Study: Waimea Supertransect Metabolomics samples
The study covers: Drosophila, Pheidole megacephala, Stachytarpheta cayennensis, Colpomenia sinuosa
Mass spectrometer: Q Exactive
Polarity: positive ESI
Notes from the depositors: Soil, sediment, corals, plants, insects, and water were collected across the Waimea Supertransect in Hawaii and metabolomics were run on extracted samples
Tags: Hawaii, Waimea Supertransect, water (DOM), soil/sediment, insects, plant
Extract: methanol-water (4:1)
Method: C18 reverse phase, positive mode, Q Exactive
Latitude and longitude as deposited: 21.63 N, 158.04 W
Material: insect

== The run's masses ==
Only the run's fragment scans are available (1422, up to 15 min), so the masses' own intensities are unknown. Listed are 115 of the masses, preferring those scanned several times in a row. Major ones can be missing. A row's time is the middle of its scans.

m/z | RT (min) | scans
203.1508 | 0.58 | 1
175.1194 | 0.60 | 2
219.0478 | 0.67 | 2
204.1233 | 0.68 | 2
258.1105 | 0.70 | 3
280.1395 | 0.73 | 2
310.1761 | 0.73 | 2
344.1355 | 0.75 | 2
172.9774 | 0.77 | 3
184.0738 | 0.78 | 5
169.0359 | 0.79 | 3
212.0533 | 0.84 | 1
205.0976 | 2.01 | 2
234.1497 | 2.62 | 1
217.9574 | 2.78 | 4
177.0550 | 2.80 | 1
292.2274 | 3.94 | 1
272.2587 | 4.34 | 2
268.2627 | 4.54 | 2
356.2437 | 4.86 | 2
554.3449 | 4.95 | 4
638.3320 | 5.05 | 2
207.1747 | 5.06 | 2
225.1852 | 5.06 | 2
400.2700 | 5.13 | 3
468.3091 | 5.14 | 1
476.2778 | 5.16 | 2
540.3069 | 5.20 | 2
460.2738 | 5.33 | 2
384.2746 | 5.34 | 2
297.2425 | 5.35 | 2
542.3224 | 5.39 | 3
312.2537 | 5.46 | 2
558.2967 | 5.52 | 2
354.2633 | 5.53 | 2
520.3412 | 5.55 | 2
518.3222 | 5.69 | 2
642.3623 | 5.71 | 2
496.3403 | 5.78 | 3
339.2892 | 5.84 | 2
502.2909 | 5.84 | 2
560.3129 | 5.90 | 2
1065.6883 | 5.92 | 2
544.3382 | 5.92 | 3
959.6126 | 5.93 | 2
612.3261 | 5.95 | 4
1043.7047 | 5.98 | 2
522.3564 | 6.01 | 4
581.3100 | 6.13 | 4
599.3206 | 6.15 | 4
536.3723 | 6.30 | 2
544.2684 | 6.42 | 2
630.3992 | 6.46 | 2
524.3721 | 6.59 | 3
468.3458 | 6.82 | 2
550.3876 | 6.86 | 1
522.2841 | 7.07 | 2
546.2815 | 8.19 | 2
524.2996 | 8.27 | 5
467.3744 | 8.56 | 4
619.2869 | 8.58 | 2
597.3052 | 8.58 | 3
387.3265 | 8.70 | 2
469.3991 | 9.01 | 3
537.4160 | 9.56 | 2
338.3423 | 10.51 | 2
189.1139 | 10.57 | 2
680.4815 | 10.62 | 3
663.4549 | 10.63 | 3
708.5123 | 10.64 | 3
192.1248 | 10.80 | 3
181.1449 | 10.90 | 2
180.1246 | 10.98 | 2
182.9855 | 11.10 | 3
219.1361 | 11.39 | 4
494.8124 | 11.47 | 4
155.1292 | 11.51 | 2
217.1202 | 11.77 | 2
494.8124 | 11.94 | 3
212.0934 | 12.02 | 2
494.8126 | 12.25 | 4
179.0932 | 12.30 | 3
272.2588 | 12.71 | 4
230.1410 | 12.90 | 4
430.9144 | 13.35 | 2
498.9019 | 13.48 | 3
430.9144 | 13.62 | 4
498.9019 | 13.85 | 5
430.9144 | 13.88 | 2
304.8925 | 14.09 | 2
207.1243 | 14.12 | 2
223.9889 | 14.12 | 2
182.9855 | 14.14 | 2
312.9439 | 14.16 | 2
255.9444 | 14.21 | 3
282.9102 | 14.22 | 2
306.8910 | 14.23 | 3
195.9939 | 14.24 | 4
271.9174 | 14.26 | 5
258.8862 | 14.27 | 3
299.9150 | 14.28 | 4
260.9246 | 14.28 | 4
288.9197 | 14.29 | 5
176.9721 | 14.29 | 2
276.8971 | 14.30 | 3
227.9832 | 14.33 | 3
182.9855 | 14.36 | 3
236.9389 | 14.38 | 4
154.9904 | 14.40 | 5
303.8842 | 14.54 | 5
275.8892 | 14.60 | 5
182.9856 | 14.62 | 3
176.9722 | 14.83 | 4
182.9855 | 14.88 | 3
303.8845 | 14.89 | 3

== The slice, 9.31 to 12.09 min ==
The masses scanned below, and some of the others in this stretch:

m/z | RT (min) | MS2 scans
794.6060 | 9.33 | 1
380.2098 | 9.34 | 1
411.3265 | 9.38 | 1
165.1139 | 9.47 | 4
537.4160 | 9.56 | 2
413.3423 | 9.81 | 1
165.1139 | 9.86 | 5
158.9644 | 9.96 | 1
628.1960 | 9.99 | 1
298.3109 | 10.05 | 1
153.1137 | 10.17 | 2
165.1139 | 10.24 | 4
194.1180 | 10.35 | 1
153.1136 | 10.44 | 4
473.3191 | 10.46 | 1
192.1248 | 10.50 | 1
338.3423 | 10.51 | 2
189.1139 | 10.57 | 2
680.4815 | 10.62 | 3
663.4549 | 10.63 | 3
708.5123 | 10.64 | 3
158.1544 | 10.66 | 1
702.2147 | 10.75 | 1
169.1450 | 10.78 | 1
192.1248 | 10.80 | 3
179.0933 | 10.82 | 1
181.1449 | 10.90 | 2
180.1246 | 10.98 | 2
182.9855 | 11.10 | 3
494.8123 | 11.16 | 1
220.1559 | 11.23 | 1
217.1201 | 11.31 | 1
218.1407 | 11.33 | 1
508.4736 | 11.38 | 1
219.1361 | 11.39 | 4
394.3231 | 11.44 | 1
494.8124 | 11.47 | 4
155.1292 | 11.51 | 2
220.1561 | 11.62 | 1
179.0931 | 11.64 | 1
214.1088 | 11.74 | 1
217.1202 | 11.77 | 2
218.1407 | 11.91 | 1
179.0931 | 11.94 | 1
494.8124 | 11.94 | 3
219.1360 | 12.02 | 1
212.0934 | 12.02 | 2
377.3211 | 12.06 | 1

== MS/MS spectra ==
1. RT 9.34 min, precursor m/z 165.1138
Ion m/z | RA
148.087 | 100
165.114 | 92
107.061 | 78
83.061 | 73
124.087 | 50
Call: Composition C8H13N4+; not identified further. Estimated probability 1.00.
Peaks: m/z 83.061 C4H7N2+ (C4H6N2 lost) | m/z 107.061 C6H7N2+ (C2H6N2 lost) | m/z 124.087 C6H10N3+ (C2H3N lost) | m/z 148.087 C8H10N3+ (NH3 lost) | m/z 165.114 precursor

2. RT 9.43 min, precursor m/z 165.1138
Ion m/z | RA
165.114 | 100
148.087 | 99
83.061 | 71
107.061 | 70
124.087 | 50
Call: Composition C8H13N4+; not identified further. Estimated probability 1.00.
Peaks: m/z 83.061 C4H7N2+ (C4H6N2 lost) | m/z 107.061 C6H7N2+ (C2H6N2 lost) | m/z 124.087 C6H10N3+ (C2H3N lost) | m/z 148.087 C8H10N3+ (NH3 lost) | m/z 165.114 precursor

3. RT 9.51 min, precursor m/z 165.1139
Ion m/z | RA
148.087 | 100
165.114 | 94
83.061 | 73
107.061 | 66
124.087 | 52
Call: Composition C8H13N4+; not identified further. Estimated probability 1.00.
Peaks: m/z 83.061 C4H7N2+ (C4H6N2 lost) | m/z 107.061 C6H7N2+ (C2H6N2 lost) | m/z 124.087 C6H10N3+ (C2H3N lost) | m/z 148.087 C8H10N3+ (NH3 lost) | m/z 165.114 precursor

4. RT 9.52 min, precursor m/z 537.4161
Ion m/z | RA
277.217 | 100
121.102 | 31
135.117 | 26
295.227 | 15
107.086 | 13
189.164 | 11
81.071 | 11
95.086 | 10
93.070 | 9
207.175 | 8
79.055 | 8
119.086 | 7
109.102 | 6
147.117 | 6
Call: Best ion formula, uncertain: C32H57O6+. Estimated probability 0.88.
Peaks: m/z 79.055 C6H7+ | m/z 81.071 C6H9+ | m/z 93.070 C7H9+ | m/z 95.086 C7H11+ | m/z 107.086 C8H11+ | m/z 109.102 C8H13+ | m/z 119.086 C9H11+ | m/z 121.102 C9H13+ | m/z 135.117 C10H15+ | m/z 147.117 C11H15+ | m/z 189.164 C14H21+ | m/z 207.175 C14H23O+ | m/z 277.217 C18H29O2+

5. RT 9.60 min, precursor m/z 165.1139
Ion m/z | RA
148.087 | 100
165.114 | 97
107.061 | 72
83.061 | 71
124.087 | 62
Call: Composition C8H13N4+; not identified further. Estimated probability 1.00.
Peaks: m/z 83.061 C4H7N2+ (C4H6N2 lost) | m/z 107.061 C6H7N2+ (C2H6N2 lost) | m/z 124.087 C6H10N3+ (C2H3N lost) | m/z 148.087 C8H10N3+ (NH3 lost) | m/z 165.114 precursor

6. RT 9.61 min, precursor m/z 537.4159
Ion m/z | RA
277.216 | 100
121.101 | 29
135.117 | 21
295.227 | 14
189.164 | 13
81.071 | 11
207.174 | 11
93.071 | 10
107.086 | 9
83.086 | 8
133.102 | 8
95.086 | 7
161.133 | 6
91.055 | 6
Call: Best ion formula, uncertain: C32H57O6+.

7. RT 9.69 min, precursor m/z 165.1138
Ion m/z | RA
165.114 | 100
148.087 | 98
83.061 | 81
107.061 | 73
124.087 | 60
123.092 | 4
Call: Composition C8H13N4+; not identified further. Estimated probability 1.00.
Peaks: m/z 83.061 C4H7N2+ (C4H6N2 lost) | m/z 107.061 C6H7N2+ (C2H6N2 lost) | m/z 123.092 C7H11N2+ (CH2N2 lost) | m/z 124.087 C6H10N3+ (C2H3N lost) | m/z 148.087 C8H10N3+ (NH3 lost) | m/z 165.114 precursor

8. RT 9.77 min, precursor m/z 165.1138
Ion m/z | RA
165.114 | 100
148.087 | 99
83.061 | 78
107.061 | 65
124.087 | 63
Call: Composition C8H13N4+; not identified further. Estimated probability 1.00.
Peaks: m/z 83.061 C4H7N2+ (C4H6N2 lost) | m/z 107.061 C6H7N2+ (C2H6N2 lost) | m/z 124.087 C6H10N3+ (C2H3N lost) | m/z 148.087 C8H10N3+ (NH3 lost) | m/z 165.114 precursor

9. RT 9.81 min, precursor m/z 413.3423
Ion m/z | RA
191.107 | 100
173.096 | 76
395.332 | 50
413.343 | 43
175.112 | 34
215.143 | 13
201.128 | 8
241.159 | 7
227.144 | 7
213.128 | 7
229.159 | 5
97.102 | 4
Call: C28H45O2+; most likely C28H44O2 as [M+H]+. No structure assigned. Estimated probability 0.96. Likely class: Steroids and steroid derivatives.
Possible structures for C28H44O2 [M+H]+ (probability): 0.20 CC(C)C(C)CCC(C)C1CCC2C3=C(CCC21C)C1(C)CCC(O)CC1=CC3=O (in silico) | 0.80 something else
Peaks: m/z 97.102 C7H13+ | m/z 173.096 C12H13O+ | m/z 175.112 C12H15O+ | m/z 191.107 C12H15O2+ | m/z 201.128 C14H17O+ | m/z 213.128 C15H17O+ | m/z 227.144 C16H19O+ (C12H26O lost) | m/z 241.159 C17H21O+ (C11H24O lost) | m/z 395.332 C28H43O+ (H2O lost) | m/z 413.343 precursor

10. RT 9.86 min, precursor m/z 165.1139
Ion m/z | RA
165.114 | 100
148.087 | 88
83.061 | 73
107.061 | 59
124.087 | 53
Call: Composition C8H13N4+; not identified further. Estimated probability 1.00.
Peaks: m/z 83.061 C4H7N2+ (C4H6N2 lost) | m/z 107.061 C6H7N2+ (C2H6N2 lost) | m/z 124.087 C6H10N3+ (C2H3N lost) | m/z 148.087 C8H10N3+ (NH3 lost) | m/z 165.114 precursor

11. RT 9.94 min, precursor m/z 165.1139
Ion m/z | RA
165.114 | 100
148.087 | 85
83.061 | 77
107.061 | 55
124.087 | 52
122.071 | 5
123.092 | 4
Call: Composition C8H13N4+; not identified further. Estimated probability 1.00.
Peaks: m/z 83.061 C4H7N2+ (C4H6N2 lost) | m/z 107.061 C6H7N2+ (C2H6N2 lost) | m/z 122.071 C6H8N3+ (C2H5N lost) | m/z 123.092 C7H11N2+ (CH2N2 lost) | m/z 124.087 C6H10N3+ (C2H3N lost) | m/z 148.087 C8H10N3+ (NH3 lost) | m/z 165.114 precursor

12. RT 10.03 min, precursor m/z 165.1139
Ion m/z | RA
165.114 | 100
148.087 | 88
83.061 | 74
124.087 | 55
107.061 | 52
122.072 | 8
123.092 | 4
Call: Composition C8H13N4+; not identified further. Estimated probability 1.00.
Peaks: m/z 83.061 C4H7N2+ (C4H6N2 lost) | m/z 107.061 C6H7N2+ (C2H6N2 lost) | m/z 122.072 C6H8N3+ (C2H5N lost) | m/z 123.092 C7H11N2+ (CH2N2 lost) | m/z 124.087 C6H10N3+ (C2H3N lost) | m/z 148.087 C8H10N3+ (NH3 lost) | m/z 165.114 precursor

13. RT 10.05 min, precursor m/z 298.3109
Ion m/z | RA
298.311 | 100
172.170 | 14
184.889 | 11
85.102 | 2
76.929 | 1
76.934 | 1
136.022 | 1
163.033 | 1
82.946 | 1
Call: Composition C19H40NO+; not identified further. Estimated probability 0.99.
Possible structures for C19H39NO [M+H]+ (probability): 0.16 N-(7-methyloctyl)decanamide, CCCCCCCCCC(=O)NCCCCCCC(C)C | 0.06 N-nonyldecanamide, CCCCCCCCCNC(=O)CCCCCCCCC | 0.05 8-methyl-N-(7-methyloctyl)nonanamide, CC(C)CCCCCCNC(=O)CCCCCCC(C)C | 0.73 something else
Peaks: m/z 85.102 C6H13+ | m/z 172.170 C10H22NO+ (C9H18 lost) | m/z 298.311 precursor

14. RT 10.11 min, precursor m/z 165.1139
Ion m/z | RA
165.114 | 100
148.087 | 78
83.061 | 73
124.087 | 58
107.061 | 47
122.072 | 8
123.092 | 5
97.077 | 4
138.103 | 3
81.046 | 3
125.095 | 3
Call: Composition C8H13N4+; not identified further. Estimated probability 1.00.
Peaks: m/z 81.046 C4H5N2+ (C4H8N2 lost) | m/z 83.061 C4H7N2+ (C4H6N2 lost) | m/z 97.077 C5H9N2+ (C3H4N2 lost) | m/z 107.061 C6H7N2+ (C2H6N2 lost) | m/z 122.072 C6H8N3+ (C2H5N lost) | m/z 123.092 C7H11N2+ (CH2N2 lost) | m/z 124.087 C6H10N3+ (C2H3N lost) | m/z 138.103 C7H12N3+ (HCN lost) | m/z 148.087 C8H10N3+ (NH3 lost) | m/z 165.114 precursor

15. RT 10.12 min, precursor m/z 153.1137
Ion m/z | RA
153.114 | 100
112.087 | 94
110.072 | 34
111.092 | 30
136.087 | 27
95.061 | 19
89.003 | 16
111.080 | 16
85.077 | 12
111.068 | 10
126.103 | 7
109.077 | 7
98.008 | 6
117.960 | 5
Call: Composition C7H13N4+; not identified further. Estimated probability 1.00.
Peaks: m/z 85.077 C4H9N2+ (C3H4N2 lost) | m/z 95.061 C5H7N2+ (C2H6N2 lost) | m/z 109.077 C6H9N2+ (CH4N2 lost) | m/z 110.072 C5H8N3+ (C2H5N lost) | m/z 111.068 C4H7N4+ (C3H6 lost) | m/z 111.092 C6H11N2+ (CH2N2 lost) | m/z 112.087 C5H10N3+ (C2H3N lost) | m/z 126.103 C6H12N3+ (HCN lost) | m/z 136.087 C7H10N3+ (NH3 lost) | m/z 153.114 precursor

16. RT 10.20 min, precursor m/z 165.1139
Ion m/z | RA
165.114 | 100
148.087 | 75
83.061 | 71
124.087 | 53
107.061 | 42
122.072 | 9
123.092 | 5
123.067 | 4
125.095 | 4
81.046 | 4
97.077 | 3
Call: Composition C8H13N4+; not identified further. Estimated probability 1.00.
Peaks: m/z 81.046 C4H5N2+ (C4H8N2 lost) | m/z 83.061 C4H7N2+ (C4H6N2 lost) | m/z 97.077 C5H9N2+ (C3H4N2 lost) | m/z 107.061 C6H7N2+ (C2H6N2 lost) | m/z 122.072 C6H8N3+ (C2H5N lost) | m/z 123.067 C5H7N4+ (C3H6 lost) | m/z 123.092 C7H11N2+ (CH2N2 lost) | m/z 124.087 C6H10N3+ (C2H3N lost) | m/z 148.087 C8H10N3+ (NH3 lost) | m/z 165.114 precursor

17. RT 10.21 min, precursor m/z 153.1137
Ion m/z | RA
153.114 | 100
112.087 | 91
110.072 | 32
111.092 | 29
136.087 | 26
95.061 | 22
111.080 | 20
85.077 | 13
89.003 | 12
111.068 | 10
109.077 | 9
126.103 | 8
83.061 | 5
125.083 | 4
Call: Composition C7H13N4+; not identified further. Estimated probability 1.00.
Peaks: m/z 83.061 C4H7N2+ (C3H6N2 lost) | m/z 85.077 C4H9N2+ (C3H4N2 lost) | m/z 95.061 C5H7N2+ (C2H6N2 lost) | m/z 109.077 C6H9N2+ (CH4N2 lost) | m/z 110.072 C5H8N3+ (C2H5N lost) | m/z 111.068 C4H7N4+ (C3H6 lost) | m/z 111.092 C6H11N2+ (CH2N2 lost) | m/z 112.087 C5H10N3+ (C2H3N lost) | m/z 125.083 C5H9N4+ (C2H4 lost) | m/z 126.103 C6H12N3+ (HCN lost) | m/z 136.087 C7H10N3+ (NH3 lost) | m/z 153.114 precursor

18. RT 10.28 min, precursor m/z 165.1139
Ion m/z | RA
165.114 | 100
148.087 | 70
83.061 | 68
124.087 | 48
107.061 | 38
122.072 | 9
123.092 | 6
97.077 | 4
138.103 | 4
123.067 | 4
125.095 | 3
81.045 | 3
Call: Composition C8H13N4+; not identified further. Estimated probability 1.00.
Peaks: m/z 81.045 C4H5N2+ (C4H8N2 lost) | m/z 83.061 C4H7N2+ (C4H6N2 lost) | m/z 97.077 C5H9N2+ (C3H4N2 lost) | m/z 107.061 C6H7N2+ (C2H6N2 lost) | m/z 122.072 C6H8N3+ (C2H5N lost) | m/z 123.067 C5H7N4+ (C3H6 lost) | m/z 123.092 C7H11N2+ (CH2N2 lost) | m/z 124.087 C6H10N3+ (C2H3N lost) | m/z 138.103 C7H12N3+ (HCN lost) | m/z 148.087 C8H10N3+ (NH3 lost) | m/z 165.114 precursor

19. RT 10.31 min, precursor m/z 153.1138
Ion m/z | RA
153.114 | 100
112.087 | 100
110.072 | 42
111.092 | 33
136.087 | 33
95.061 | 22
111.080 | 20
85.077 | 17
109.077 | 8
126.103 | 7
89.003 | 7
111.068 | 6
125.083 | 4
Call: Composition C7H13N4+; not identified further. Estimated probability 1.00.
Peaks: m/z 85.077 C4H9N2+ (C3H4N2 lost) | m/z 95.061 C5H7N2+ (C2H6N2 lost) | m/z 109.077 C6H9N2+ (CH4N2 lost) | m/z 110.072 C5H8N3+ (C2H5N lost) | m/z 111.068 C4H7N4+ (C3H6 lost) | m/z 111.092 C6H11N2+ (CH2N2 lost) | m/z 112.087 C5H10N3+ (C2H3N lost) | m/z 125.083 C5H9N4+ (C2H4 lost) | m/z 126.103 C6H12N3+ (HCN lost) | m/z 136.087 C7H10N3+ (NH3 lost) | m/z 153.114 precursor

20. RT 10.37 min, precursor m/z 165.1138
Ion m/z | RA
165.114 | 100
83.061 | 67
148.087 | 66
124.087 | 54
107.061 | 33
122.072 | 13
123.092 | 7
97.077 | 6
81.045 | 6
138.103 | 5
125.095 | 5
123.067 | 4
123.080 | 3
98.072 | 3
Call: Composition C8H13N4+; not identified further. Estimated probability 1.00.
Peaks: m/z 81.045 C4H5N2+ (C4H8N2 lost) | m/z 83.061 C4H7N2+ (C4H6N2 lost) | m/z 97.077 C5H9N2+ (C3H4N2 lost) | m/z 98.072 C4H8N3+ (C4H5N lost) | m/z 107.061 C6H7N2+ (C2H6N2 lost) | m/z 122.072 C6H8N3+ (C2H5N lost) | m/z 123.067 C5H7N4+ (C3H6 lost) | m/z 123.092 C7H11N2+ (CH2N2 lost) | m/z 124.087 C6H10N3+ (C2H3N lost) | m/z 138.103 C7H12N3+ (HCN lost) | m/z 148.087 C8H10N3+ (NH3 lost) | m/z 165.114 precursor

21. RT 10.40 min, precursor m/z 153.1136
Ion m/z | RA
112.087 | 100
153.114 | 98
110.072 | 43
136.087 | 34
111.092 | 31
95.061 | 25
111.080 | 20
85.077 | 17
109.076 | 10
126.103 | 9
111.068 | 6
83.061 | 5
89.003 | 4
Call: Composition C7H13N4+; not identified further. Estimated probability 1.00.
Peaks: m/z 83.061 C4H7N2+ (C3H6N2 lost) | m/z 85.077 C4H9N2+ (C3H4N2 lost) | m/z 95.061 C5H7N2+ (C2H6N2 lost) | m/z 109.076 C6H9N2+ (CH4N2 lost) | m/z 110.072 C5H8N3+ (C2H5N lost) | m/z 111.068 C4H7N4+ (C3H6 lost) | m/z 111.092 C6H11N2+ (CH2N2 lost) | m/z 112.087 C5H10N3+ (C2H3N lost) | m/z 126.103 C6H12N3+ (HCN lost) | m/z 136.087 C7H10N3+ (NH3 lost) | m/z 153.114 precursor

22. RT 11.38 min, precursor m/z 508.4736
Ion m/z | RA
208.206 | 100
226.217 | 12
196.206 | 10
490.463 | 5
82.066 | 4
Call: A weak lead: Cer 32:2;O2, C32H61NO3, [M+H]+. Estimated probability 0.58.
Peaks: m/z 82.066 C5H8N+ | m/z 196.206 C13H26N+ | m/z 208.206 C14H26N+ | m/z 226.217 C14H28NO+ | m/z 490.463 C32H60NO2+ (H2O lost)

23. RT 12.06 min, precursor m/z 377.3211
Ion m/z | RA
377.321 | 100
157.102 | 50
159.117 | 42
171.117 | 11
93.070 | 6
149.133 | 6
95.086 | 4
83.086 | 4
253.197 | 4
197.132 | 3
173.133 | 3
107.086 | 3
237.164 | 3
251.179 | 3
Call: Best ion formula, uncertain: C28H41+. Estimated probability 0.74.
Peaks: m/z 83.086 C6H11+ | m/z 93.070 C7H9+ | m/z 95.086 C7H11+ | m/z 107.086 C8H11+ | m/z 149.133 C11H17+ | m/z 157.102 C12H13+ | m/z 159.117 C12H15+ | m/z 171.117 C13H15+ | m/z 173.133 C13H17+ | m/z 253.197 C19H25+ (C9H16 lost) | m/z 377.321 precursor

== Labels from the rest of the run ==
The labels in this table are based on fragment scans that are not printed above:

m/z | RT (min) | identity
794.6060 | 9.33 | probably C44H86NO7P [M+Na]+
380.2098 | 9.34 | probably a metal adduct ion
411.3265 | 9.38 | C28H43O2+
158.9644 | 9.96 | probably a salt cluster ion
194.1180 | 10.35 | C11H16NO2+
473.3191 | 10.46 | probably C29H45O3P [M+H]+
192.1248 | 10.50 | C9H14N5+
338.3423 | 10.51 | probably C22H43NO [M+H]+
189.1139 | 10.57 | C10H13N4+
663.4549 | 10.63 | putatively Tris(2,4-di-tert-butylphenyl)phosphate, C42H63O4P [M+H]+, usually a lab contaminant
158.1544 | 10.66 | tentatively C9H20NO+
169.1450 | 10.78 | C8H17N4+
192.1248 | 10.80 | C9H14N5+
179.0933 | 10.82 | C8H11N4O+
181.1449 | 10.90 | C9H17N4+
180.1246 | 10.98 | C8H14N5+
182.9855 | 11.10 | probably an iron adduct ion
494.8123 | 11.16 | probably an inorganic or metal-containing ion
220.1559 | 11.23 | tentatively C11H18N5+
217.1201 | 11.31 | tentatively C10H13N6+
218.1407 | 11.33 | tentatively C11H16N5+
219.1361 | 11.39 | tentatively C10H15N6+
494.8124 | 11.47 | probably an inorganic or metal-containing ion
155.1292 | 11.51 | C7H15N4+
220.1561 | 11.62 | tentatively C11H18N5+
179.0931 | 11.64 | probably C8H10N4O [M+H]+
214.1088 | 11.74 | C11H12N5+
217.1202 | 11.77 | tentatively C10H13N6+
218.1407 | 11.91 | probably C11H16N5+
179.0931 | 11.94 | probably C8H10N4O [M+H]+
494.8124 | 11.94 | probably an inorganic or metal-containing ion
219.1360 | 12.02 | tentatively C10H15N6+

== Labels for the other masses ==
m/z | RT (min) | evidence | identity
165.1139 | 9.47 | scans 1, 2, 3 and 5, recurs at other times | C8H13N4+ (perhaps background, or a peak's tail)
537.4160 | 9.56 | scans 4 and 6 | tentatively C32H57O6+
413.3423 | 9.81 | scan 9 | probably C28H44O2 [M+H]+
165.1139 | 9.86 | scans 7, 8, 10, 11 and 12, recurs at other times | C8H13N4+ (perhaps background, or a peak's tail)
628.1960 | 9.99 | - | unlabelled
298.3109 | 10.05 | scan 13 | C19H40NO+
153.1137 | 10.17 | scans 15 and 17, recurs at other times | C7H13N4+ (perhaps background, or a peak's tail)
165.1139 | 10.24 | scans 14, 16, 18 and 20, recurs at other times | C8H13N4+ (perhaps background, or a peak's tail)
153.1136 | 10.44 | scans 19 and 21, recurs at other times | C7H13N4+ (perhaps background, or a peak's tail)
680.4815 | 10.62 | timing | probably [M+NH4]+ of the molecule that gives 663.4549 (putatively Tris(2,4-di-tert-butylphenyl)phosphate), usually a lab contaminant
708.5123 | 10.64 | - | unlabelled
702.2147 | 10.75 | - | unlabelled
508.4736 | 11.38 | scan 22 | tentatively Cer 32:2;O2, C32H61NO3 [M+H]+
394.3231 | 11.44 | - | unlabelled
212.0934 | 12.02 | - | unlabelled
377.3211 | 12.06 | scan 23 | tentatively C28H41+

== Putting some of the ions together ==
- At 10.63 min, 2 masses probably come from one molecule, putatively Tris(2,4-di-tert-butylphenyl)phosphate (C42H63O4P), usually a lab contaminant: 663.4549 [M+H]+ and 680.4815 [M+NH4]+.